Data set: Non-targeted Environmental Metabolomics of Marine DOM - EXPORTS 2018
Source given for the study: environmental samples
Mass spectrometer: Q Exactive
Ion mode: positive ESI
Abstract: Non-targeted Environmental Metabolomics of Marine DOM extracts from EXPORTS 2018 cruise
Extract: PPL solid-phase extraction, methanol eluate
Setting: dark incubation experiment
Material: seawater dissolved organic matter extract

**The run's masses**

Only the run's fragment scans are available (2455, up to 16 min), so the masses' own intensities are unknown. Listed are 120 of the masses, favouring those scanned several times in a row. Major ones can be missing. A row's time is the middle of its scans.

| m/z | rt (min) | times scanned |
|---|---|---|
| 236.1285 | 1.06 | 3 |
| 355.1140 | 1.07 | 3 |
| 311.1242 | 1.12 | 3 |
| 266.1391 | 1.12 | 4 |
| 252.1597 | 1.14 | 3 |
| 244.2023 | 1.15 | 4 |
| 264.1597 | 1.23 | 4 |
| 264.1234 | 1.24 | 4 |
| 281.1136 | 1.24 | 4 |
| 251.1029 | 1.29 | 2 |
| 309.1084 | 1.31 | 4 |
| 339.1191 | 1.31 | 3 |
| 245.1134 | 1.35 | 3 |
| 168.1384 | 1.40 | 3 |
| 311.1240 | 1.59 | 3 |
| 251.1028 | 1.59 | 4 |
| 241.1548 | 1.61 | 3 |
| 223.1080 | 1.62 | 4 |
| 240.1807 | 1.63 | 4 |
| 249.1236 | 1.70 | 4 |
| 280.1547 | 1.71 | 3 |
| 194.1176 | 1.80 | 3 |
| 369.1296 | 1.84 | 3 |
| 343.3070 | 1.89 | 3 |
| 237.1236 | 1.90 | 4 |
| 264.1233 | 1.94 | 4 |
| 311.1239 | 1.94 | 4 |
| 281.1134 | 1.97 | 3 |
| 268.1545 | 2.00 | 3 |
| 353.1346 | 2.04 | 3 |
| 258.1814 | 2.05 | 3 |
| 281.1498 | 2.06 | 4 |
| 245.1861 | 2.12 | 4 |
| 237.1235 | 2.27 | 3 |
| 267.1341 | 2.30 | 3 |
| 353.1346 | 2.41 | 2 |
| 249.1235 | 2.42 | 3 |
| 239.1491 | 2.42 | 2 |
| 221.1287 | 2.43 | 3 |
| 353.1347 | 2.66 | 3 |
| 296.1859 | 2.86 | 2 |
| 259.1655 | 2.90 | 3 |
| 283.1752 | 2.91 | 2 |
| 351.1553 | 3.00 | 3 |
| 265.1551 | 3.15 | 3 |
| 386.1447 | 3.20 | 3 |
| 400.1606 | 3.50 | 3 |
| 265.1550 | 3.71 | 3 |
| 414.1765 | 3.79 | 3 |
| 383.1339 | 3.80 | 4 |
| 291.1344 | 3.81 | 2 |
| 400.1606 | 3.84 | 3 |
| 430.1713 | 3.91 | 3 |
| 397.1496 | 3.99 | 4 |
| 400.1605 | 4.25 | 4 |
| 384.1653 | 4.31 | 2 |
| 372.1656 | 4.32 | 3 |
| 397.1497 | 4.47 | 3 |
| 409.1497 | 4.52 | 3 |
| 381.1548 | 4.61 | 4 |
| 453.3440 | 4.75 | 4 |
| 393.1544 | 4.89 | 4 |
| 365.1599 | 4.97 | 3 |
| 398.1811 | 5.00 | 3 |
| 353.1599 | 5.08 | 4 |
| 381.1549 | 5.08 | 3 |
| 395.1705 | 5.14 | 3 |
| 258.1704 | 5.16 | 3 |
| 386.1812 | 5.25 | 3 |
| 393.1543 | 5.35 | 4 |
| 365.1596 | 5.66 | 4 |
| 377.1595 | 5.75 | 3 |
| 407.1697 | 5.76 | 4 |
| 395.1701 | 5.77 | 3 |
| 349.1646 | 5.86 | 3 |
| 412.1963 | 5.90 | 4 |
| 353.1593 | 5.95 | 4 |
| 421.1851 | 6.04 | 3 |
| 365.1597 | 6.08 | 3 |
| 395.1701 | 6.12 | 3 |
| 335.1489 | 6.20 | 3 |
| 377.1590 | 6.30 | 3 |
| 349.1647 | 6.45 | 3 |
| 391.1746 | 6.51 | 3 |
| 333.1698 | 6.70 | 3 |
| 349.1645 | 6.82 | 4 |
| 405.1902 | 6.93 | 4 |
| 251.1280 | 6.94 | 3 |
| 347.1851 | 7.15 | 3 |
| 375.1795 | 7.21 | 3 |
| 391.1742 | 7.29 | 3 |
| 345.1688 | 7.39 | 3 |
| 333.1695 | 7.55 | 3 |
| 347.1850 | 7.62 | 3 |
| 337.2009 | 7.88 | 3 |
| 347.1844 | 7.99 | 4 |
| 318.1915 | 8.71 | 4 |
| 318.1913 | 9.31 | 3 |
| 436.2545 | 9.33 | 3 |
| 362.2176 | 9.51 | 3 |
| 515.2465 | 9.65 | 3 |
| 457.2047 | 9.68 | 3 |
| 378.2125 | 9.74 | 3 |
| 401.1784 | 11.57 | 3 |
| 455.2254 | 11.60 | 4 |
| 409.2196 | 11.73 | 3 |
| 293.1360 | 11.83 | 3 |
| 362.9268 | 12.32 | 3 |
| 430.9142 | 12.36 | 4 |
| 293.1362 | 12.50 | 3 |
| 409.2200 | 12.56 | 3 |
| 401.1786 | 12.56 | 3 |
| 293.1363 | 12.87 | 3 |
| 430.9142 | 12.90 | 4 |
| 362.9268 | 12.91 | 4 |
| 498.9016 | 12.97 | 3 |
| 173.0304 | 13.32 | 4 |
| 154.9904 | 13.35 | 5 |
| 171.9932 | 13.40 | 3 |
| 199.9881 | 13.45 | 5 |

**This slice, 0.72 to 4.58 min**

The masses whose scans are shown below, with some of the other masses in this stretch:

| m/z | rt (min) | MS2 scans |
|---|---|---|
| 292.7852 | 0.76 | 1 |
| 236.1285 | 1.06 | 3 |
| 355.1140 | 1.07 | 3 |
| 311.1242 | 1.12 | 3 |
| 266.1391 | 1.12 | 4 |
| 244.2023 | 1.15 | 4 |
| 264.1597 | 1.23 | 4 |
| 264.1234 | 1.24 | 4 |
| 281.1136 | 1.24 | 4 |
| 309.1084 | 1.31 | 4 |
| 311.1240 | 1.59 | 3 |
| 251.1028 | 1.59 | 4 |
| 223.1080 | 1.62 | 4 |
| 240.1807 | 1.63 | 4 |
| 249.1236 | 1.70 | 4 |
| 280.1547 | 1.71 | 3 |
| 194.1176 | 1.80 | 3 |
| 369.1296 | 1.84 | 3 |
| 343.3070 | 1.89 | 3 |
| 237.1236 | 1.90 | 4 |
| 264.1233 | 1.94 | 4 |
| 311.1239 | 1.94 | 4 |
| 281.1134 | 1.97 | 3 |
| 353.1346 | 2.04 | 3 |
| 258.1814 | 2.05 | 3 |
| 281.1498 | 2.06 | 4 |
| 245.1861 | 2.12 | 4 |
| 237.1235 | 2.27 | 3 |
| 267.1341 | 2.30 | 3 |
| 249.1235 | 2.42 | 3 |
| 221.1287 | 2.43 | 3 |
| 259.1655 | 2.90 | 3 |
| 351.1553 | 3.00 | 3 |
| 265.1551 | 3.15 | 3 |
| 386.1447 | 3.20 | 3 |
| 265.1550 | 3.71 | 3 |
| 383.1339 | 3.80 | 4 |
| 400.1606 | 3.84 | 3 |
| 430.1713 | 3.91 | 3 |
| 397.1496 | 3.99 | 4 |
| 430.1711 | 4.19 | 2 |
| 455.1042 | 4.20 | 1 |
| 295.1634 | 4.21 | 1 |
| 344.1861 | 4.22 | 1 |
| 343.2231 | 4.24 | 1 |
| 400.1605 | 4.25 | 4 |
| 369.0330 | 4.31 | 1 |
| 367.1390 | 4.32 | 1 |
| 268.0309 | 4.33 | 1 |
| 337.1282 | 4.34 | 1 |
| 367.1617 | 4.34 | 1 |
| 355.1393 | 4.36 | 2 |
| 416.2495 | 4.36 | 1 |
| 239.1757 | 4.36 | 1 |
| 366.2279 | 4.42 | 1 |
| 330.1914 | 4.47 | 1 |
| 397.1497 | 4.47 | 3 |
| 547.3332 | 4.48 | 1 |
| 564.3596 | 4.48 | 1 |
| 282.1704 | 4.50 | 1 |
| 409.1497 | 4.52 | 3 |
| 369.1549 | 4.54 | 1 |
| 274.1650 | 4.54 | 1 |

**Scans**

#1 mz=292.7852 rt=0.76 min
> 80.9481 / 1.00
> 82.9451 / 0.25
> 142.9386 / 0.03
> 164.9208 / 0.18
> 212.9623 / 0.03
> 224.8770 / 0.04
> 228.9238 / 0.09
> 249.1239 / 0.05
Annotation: Reads as inorganic or metal-containing ion.

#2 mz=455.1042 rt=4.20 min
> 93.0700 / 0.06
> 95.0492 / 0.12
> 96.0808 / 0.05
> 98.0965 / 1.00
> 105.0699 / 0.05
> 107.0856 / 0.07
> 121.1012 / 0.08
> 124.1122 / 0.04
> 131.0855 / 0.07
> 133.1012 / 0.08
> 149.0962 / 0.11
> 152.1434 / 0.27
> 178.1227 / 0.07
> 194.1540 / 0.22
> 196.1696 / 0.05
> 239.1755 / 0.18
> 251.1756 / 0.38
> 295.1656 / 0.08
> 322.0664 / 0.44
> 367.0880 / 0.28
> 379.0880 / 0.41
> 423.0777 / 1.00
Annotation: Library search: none. Tentative formulas, best first: C20H24ClN2O6S+, score 0.13. Precursor loses CH4O to 423.0777. Small ions: 152.1434 C10H18N+, 149.0962 C10H13O+, 133.1012 C10H13+, 131.0855 C10H11+, 121.1012 C9H13+, 107.0856 C8H11+, 105.0699 C8H9+, 98.0965 C6H12N+, 95.0492 C6H7O+, 93.0700 C7H9+.

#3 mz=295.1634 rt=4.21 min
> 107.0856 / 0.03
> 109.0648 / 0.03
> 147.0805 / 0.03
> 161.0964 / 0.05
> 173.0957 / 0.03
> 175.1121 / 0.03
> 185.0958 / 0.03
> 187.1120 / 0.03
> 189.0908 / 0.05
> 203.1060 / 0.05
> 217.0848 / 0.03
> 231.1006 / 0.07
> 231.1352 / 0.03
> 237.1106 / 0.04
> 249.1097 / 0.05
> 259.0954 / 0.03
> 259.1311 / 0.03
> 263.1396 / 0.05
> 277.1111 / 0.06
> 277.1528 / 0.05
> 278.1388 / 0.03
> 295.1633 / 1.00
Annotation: C13H24N2NaO4+; most likely C13H24N2O4 as [M+Na]+. No structure assigned. Class: Fatty Acyls. This ion alone may not settle the call.
Fragment ions:
  107.0856 = C8H11+
  109.0648 = C7H9O+
  147.0805 = C10H11O+
  161.0964 = C11H13O+
  173.0957 = C12H13O+
  175.1121 = C12H15O+
  189.0908 = C12H13O2+
  203.1060 = C13H15O2+
  237.1106 = C11H18NaO4+ loss of C2H6N2
  249.1097 = C12H18NaO4+ loss of CH6N2
  277.1528 = C13H22N2NaO3+ loss of H2O
  295.1633 = precursor

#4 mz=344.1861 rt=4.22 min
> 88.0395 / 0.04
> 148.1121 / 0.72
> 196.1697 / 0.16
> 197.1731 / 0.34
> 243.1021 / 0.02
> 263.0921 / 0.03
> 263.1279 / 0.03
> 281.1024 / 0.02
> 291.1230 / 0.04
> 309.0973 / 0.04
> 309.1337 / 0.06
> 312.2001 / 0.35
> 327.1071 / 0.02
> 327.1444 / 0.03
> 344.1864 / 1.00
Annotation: Ion formula probably C20H26NO4+.
Fragment ions:
  88.0395 = C3H6NO2+
  148.1121 = C10H14N+
  196.1697 = C12H22NO+
  344.1864 = precursor

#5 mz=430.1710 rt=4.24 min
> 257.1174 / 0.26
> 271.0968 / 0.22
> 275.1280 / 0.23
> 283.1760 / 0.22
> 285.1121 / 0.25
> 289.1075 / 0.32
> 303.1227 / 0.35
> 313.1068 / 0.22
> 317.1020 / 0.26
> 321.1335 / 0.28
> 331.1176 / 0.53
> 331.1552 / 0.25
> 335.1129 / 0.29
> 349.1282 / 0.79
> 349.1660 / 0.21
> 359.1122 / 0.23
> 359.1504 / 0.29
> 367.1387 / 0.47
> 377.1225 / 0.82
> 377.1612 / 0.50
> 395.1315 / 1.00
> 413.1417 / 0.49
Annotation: C19H28NO10+; most likely C19H24O10 as [M+NH4]+. No structure assigned.
Fragment ions:
  257.1174 = C16H17O3+
  271.0968 = C16H15O4+
  275.1280 = C16H19O4+
  285.1121 = C17H17O4+
  289.1075 = C16H17O5+
  303.1227 = C17H19O5+
  313.1068 = C18H17O5+
  317.1020 = C17H17O6+
  321.1335 = C17H21O6+
  331.1176 = C18H19O6+
  335.1129 = C17H19O7+
  349.1282 = C18H21O7+
  359.1122 = C19H19O7+
  367.1387 = C18H23O8+ loss of CH5NO2
  377.1225 = C19H21O8+ loss of 2 H2O + NH3

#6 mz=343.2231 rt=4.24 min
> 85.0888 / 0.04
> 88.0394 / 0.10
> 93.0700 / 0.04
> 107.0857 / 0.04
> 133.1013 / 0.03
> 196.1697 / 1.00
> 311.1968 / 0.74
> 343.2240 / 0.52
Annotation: Ion formula probably C17H31N2O5+. A better scan would help confirm this.
Fragment ions:
  88.0394 = C3H6NO2+
  196.1697 = C12H22NO+
  311.1968 = C16H27N2O4+ loss of CH4O
  343.2240 = precursor

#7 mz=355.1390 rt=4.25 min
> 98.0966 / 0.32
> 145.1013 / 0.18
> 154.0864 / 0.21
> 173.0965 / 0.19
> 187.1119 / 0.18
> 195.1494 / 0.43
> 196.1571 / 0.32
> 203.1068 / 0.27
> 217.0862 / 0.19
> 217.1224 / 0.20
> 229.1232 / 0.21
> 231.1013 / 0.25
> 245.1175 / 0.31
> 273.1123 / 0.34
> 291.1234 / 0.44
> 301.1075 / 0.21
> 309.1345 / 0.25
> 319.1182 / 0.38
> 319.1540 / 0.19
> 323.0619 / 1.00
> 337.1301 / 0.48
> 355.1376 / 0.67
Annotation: C17H23O8+; most likely C17H22O8 as [M+H]+. No structure assigned.
Fragment ions:
  145.1013 = C11H13+
  173.0965 = C12H13O+
  187.1119 = C13H15O+
  203.1068 = C13H15O2+
  217.0862 = C13H13O3+
  217.1224 = C14H17O2+
  229.1232 = C15H17O2+
  231.1013 = C14H15O3+
  245.1175 = C15H17O3+
  273.1123 = C16H17O4+
  291.1234 = C16H19O5+ loss of CH2O2 + H2O
  301.1075 = C17H17O5+ loss of 3 H2O
  309.1345 = C16H21O6+ loss of CH2O2
  319.1182 = C17H19O6+ loss of 2 H2O
  355.1376 = precursor

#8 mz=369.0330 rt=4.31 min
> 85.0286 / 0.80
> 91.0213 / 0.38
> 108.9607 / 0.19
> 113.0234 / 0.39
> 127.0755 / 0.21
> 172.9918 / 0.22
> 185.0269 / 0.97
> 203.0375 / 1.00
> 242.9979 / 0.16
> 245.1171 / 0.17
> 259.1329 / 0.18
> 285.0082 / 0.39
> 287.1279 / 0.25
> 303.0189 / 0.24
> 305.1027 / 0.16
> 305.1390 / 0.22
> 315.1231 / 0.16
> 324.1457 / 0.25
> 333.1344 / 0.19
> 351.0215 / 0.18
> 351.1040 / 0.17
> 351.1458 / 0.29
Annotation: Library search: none. Formula: undetermined. Precursor loses H2O to 351.0215. Small ions: 127.0755 C7H11O2+, 113.0234 C5H5O3+, 85.0286 C4H5O2+.

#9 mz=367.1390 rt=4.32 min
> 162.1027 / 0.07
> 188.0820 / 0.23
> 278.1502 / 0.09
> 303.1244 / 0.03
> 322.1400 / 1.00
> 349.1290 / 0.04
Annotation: C18H23O8+; most likely C18H22O8 as [M+H]+. No structure assigned. A better scan would help confirm this.
Fragment ions:
  322.1400 = C17H22O6+•

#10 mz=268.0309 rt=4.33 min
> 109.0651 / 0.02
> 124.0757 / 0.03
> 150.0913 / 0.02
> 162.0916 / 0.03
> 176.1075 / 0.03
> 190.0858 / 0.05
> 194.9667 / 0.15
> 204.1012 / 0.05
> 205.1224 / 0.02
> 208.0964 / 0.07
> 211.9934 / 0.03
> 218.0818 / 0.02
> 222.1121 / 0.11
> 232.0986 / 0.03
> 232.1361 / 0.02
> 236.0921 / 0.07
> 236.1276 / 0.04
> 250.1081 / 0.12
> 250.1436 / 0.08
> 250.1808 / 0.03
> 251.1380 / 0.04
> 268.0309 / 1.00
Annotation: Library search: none. Formula: undetermined.

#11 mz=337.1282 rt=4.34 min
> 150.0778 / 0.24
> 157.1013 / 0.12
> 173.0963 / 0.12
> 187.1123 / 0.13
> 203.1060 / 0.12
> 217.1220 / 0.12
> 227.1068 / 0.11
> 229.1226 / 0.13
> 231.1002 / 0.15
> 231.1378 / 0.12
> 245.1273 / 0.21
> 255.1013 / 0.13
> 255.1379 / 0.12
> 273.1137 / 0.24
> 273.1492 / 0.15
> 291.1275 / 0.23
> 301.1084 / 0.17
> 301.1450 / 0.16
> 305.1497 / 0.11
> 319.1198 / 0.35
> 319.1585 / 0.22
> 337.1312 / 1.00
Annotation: Elutes with scan 7, and together they fit one molecule, C17H22O8, as [M+H]+ there and [M+H-H2O]+ here. From this scan alone: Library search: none. Formula: undetermined. Small ions: 157.1013 C12H13+, 150.0778 C6H8N5+.

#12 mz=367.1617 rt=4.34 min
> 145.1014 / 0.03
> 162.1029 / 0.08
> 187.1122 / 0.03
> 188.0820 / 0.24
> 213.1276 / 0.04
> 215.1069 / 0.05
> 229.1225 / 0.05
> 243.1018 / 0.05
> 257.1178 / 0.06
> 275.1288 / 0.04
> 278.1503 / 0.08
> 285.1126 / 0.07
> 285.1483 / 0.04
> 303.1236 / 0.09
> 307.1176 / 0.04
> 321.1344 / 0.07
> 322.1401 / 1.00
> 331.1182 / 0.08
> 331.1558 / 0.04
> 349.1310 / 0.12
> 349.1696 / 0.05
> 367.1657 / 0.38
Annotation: Ion formula probably C16H23N4O6+. A better scan would help confirm this.
Fragment ions:
  162.1029 = C9H12N3+
  188.0820 = C10H10N3O+
  215.1069 = C14H15O2+
  278.1503 = C14H20N3O3+ loss of C2H3NO3
  322.1401 = C15H20N3O5+ loss of CH3NO
  367.1657 = precursor

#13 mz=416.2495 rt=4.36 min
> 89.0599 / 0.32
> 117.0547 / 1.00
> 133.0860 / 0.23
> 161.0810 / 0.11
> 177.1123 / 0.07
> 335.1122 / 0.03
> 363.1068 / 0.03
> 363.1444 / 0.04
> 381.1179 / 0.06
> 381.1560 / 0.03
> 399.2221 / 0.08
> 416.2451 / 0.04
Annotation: Tentatively COC(=O)COCCOCCOCCOCCOCCOCCOCCO or a related isomer (C17H34O10, [M+NH4]+). Class: Carboxylic acids and derivatives.
Chance of each structure for C17H34O10 [M+NH4]+:
  COC(=O)COCCOCCOCCOCCOCCOCCOCCO (0.38)
  other (0.62)
Fragment ions:
  89.0599 = C4H9O2+
  117.0547 = C5H9O3+
  133.0860 = C6H13O3+
  161.0810 = C7H13O4+
  177.1123 = C8H17O4+
  399.2221 = C17H35O10+ loss of NH3
  416.2451 = precursor

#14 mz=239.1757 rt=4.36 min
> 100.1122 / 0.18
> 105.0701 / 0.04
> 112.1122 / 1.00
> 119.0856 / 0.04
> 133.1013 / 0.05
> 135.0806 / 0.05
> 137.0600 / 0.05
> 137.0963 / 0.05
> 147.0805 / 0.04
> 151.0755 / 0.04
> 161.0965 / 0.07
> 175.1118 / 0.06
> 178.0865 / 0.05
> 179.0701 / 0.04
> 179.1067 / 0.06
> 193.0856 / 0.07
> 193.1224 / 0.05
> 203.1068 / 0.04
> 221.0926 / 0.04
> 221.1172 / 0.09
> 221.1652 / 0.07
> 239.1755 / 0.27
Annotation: C13H23N2O2+; most likely C13H22N2O2 as [M+H]+. No structure assigned.
Fragment ions:
  100.1122 = C6H14N+
  105.0701 = C8H9+
  112.1122 = C7H14N+
  119.0856 = C9H11+
  133.1013 = C10H13+
  135.0806 = C9H11O+
  137.0600 = C8H9O2+
  137.0963 = C9H13O+
  147.0805 = C10H11O+
  151.0755 = C9H11O2+ loss of C4H12N2
  161.0965 = C11H13O+
  175.1118 = C12H15O+
  179.1067 = C11H15O2+ loss of C2H8N2
  193.1224 = C12H17O2+ loss of CH6N2
  221.1652 = C13H21N2O+ loss of H2O
  239.1755 = precursor

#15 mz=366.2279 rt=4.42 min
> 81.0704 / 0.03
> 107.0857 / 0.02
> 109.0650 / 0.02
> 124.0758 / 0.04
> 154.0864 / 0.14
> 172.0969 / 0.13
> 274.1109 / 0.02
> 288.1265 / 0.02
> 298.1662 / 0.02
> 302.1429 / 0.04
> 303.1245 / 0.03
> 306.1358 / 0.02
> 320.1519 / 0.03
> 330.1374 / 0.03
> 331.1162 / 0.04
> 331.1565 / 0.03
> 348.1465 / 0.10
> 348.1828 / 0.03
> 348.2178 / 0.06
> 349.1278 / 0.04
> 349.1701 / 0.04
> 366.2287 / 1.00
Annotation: Ion formula C20H32NO5+; adduct and structure open.

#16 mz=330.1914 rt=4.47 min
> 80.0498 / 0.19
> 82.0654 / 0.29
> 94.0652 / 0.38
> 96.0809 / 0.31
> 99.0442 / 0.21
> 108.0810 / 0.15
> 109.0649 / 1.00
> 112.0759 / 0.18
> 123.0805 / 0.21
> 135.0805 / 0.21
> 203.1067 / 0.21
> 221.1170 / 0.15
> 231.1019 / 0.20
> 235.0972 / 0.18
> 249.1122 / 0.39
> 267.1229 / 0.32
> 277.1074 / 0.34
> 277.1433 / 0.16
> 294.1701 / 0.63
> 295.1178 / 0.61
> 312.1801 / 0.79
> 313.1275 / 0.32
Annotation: Ion formula C16H28NO6+; adduct and structure open.
Fragment ions:
  80.0498 = C5H6N+
  82.0654 = C5H8N+
  94.0652 = C6H8N+
  96.0809 = C6H10N+
  99.0442 = C5H7O2+
  108.0810 = C7H10N+
  109.0649 = C7H9O+
  112.0759 = C6H10NO+
  135.0805 = C9H11O+
  203.1067 = C13H15O2+
  221.1170 = C13H17O3+
  231.1019 = C14H15O3+
  235.0972 = C13H15O4+
  249.1122 = C14H17O4+
  267.1229 = C14H19O5+
  277.1433 = C16H21O4+ loss of 2 H2O + NH3
  294.1701 = C16H24NO4+ loss of 2 H2O
  312.1801 = C16H26NO5+ loss of H2O

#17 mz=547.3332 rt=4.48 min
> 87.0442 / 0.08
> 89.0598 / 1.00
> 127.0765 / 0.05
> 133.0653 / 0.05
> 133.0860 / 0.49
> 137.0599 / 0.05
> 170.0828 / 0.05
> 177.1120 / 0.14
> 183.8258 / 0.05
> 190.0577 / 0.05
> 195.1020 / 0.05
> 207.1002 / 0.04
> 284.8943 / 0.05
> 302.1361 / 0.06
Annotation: Likely dodecaethylene glycol, OCCOCCOCCOCCOCCOCCOCCOCCOCCOCCOCCOCCO (C24H50O13, [M+H]+). Class: Organooxygen compounds.
Chance of each structure for C24H50O13 [M+H]+:
  dodecaethylene glycol, OCCOCCOCCOCCOCCOCCOCCOCCOCCOCCOCCOCCO (0.82)
  other (0.18)
Fragment ions:
  87.0442 = C4H7O2+
  89.0598 = C4H9O2+ (piece *CCOCCO)
  133.0653 = C9H9O+
  133.0860 = C6H13O3+ (piece *CCOCCOCCO)
  137.0599 = C8H9O2+
  177.1120 = C8H17O4+ (piece *CCOCCOCCOCCO)
  195.1020 = C11H15O3+

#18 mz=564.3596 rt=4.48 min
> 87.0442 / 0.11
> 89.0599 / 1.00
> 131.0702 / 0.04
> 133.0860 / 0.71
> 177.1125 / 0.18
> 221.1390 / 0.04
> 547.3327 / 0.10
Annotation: Appears at about the same time as scan 17, and together they fit one molecule, C24H50O13, as [M+H]+ there and [M+NH4]+ here. dodecaethylene glycol, C24H50O13, [M+NH4]+, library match (level 2). SMILES OCCOCCOCCOCCOCCOCCOCCOCCOCCOCCOCCOCCO. Class: Organooxygen compounds.
Fragment ions:
  87.0442 = C4H7O2+
  89.0599 = C4H9O2+ (piece *CCOCCO)
  131.0702 = C6H11O3+
  133.0860 = C6H13O3+ (piece *CCOCCOCCO)
  177.1125 = C8H17O4+ (piece *CCOCCOCCOCCO)
  221.1390 = C10H21O5+ (piece *CCOCCOCCOCCOCCO)
  547.3327 = C24H51O13+ loss of NH3

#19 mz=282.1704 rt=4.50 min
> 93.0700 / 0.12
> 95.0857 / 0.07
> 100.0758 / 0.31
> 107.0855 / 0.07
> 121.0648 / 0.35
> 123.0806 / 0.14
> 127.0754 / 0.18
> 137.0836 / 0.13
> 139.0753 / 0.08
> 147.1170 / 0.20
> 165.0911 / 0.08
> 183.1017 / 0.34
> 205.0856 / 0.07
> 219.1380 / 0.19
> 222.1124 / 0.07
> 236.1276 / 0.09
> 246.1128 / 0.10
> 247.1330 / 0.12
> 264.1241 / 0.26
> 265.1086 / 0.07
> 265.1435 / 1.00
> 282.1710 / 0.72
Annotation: Ion formula C15H24NO4+; adduct and structure open.
Fragment ions:
  93.0700 = C7H9+
  95.0857 = C7H11+
  100.0758 = C5H10NO+
  107.0855 = C8H11+
  121.0648 = C8H9O+
  127.0754 = C7H11O2+
  137.0836 = C8H11NO+•
  139.0753 = C8H11O2+
  147.1170 = C11H15+
  165.0911 = C10H13O2+
  183.1017 = C10H15O3+ loss of C5H9NO
  205.0856 = C12H13O3+
  219.1380 = C14H19O2+ loss of CH5NO2
  222.1124 = C12H16NO3+ loss of C3H8O
  236.1276 = C13H18NO3+ loss of C2H6O
  247.1330 = C15H19O3+ loss of H2O + NH3
  265.1435 = C15H21O4+ loss of NH3
  282.1710 = precursor

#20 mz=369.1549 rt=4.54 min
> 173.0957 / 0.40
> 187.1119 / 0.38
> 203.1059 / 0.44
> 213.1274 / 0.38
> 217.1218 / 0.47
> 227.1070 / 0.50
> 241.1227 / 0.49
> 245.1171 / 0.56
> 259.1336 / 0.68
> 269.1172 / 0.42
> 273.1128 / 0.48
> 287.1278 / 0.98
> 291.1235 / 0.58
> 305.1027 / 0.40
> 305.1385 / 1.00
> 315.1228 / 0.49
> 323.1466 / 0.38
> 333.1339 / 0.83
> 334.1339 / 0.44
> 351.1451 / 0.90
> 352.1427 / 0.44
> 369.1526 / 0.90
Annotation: Ion formula C18H25O8+; adduct and structure open.
Fragment ions:
  173.0957 = C12H13O+
  187.1119 = C13H15O+
  203.1059 = C13H15O2+
  213.1274 = C15H17O+
  217.1218 = C14H17O2+
  227.1070 = C15H15O2+
  241.1227 = C16H17O2+
  245.1171 = C15H17O3+
  259.1336 = C16H19O3+
  269.1172 = C17H17O3+
  273.1128 = C16H17O4+
  287.1278 = C17H19O4+
  291.1235 = C16H19O5+ loss of C2H6O3
  305.1027 = C16H17O6+
  305.1385 = C17H21O5+ loss of CH2O2 + H2O
  315.1228 = C18H19O5+ loss of 3 H2O
  333.1339 = C18H21O6+ loss of 2 H2O
  351.1451 = C18H23O7+ loss of H2O
  369.1526 = precursor

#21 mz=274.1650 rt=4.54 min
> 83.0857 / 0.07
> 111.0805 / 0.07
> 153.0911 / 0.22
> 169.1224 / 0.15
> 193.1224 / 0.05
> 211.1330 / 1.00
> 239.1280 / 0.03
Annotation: Ion formula C13H24NO5+; adduct and structure open.
Fragment ions:
  83.0857 = C6H11+
  111.0805 = C7H11O+
  153.0911 = C9H13O2+
  169.1224 = C10H17O2+
  193.1224 = C12H17O2+
  211.1330 = C12H19O3+ loss of CH5NO2

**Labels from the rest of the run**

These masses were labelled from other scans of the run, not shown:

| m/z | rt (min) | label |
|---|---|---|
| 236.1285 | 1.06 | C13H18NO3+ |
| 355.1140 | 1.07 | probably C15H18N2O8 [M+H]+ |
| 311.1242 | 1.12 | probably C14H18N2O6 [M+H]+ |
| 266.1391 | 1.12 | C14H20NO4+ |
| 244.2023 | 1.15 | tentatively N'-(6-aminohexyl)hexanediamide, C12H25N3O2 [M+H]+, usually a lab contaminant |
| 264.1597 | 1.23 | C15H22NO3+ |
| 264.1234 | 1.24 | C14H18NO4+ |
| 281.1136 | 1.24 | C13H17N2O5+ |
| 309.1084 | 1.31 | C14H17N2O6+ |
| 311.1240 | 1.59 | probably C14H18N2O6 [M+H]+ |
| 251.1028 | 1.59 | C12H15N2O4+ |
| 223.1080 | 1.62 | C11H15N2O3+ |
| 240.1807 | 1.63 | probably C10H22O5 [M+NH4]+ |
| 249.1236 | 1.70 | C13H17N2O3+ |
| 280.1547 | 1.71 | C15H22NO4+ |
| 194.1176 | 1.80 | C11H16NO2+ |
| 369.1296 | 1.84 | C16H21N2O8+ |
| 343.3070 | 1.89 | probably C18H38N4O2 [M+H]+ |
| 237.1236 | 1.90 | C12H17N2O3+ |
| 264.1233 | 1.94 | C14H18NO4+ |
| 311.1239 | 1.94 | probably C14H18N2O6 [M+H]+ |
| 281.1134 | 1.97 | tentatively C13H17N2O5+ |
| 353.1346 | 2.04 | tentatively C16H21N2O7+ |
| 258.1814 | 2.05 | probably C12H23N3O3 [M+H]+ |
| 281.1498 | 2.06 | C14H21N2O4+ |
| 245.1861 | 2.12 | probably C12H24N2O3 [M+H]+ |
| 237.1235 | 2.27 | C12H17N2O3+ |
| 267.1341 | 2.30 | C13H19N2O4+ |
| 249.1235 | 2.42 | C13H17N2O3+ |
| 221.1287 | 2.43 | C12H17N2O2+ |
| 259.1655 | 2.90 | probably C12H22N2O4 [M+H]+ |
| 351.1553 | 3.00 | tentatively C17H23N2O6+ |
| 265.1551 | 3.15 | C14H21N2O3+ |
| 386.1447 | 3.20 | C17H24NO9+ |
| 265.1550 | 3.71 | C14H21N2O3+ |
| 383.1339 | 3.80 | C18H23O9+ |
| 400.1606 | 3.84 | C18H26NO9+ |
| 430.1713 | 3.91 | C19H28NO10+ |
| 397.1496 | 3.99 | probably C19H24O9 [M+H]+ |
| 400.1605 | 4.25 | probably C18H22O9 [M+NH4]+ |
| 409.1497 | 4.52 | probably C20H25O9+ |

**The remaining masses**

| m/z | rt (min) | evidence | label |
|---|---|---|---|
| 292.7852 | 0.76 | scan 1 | probably an inorganic or metal-containing ion |
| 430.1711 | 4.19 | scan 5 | probably C19H24O10 [M+NH4]+ |
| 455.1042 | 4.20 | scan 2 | unknown |
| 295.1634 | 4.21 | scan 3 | probably C13H24N2O4 [M+Na]+ |
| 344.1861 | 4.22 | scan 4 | tentatively C20H26NO4+ |
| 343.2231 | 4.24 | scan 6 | tentatively C17H31N2O5+ |
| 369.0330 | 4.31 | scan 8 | unknown |
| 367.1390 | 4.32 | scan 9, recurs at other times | probably C18H22O8 [M+H]+ (perhaps background, or a peak's tail) |
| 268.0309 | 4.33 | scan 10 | unknown |
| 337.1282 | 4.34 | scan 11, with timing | probably [M+H-H2O]+ of the molecule that gives 355.1393 (C17H22O8) |
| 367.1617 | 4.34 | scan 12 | tentatively C16H23N4O6+ |
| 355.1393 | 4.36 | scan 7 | probably C17H22O8 [M+H]+ |
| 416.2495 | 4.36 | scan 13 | tentatively COC(=O)COCCOCCOCCOCCOCCOCCOCCO or an isomer, C17H34O10 [M+NH4]+, usually a lab contaminant |
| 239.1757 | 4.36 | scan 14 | probably C13H22N2O2 [M+H]+ |
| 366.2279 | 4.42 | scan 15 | probably C20H32NO5+ |
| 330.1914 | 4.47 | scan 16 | C16H28NO6+ |
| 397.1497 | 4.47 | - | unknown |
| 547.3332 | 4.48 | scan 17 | likely dodecaethylene glycol, C24H50O13 [M+H]+, usually a lab contaminant |
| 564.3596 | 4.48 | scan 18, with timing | probably [M+NH4]+ of the molecule that gives 547.3332 (likely dodecaethylene glycol), usually a lab contaminant |
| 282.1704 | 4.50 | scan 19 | C15H24NO4+ |
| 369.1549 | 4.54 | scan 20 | C18H25O8+ |
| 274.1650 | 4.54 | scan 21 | C13H24NO5+ |

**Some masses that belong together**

- At 4.36 min, 2 masses probably come from one molecule, C17H22O8: 355.1393 [M+H]+ and 337.1282 [M+H-H2O]+.
- At 4.48 min, 2 masses probably come from one molecule, likely dodecaethylene glycol (C24H50O13), usually a lab contaminant: 547.3332 [M+H]+ and 564.3596 [M+NH4]+.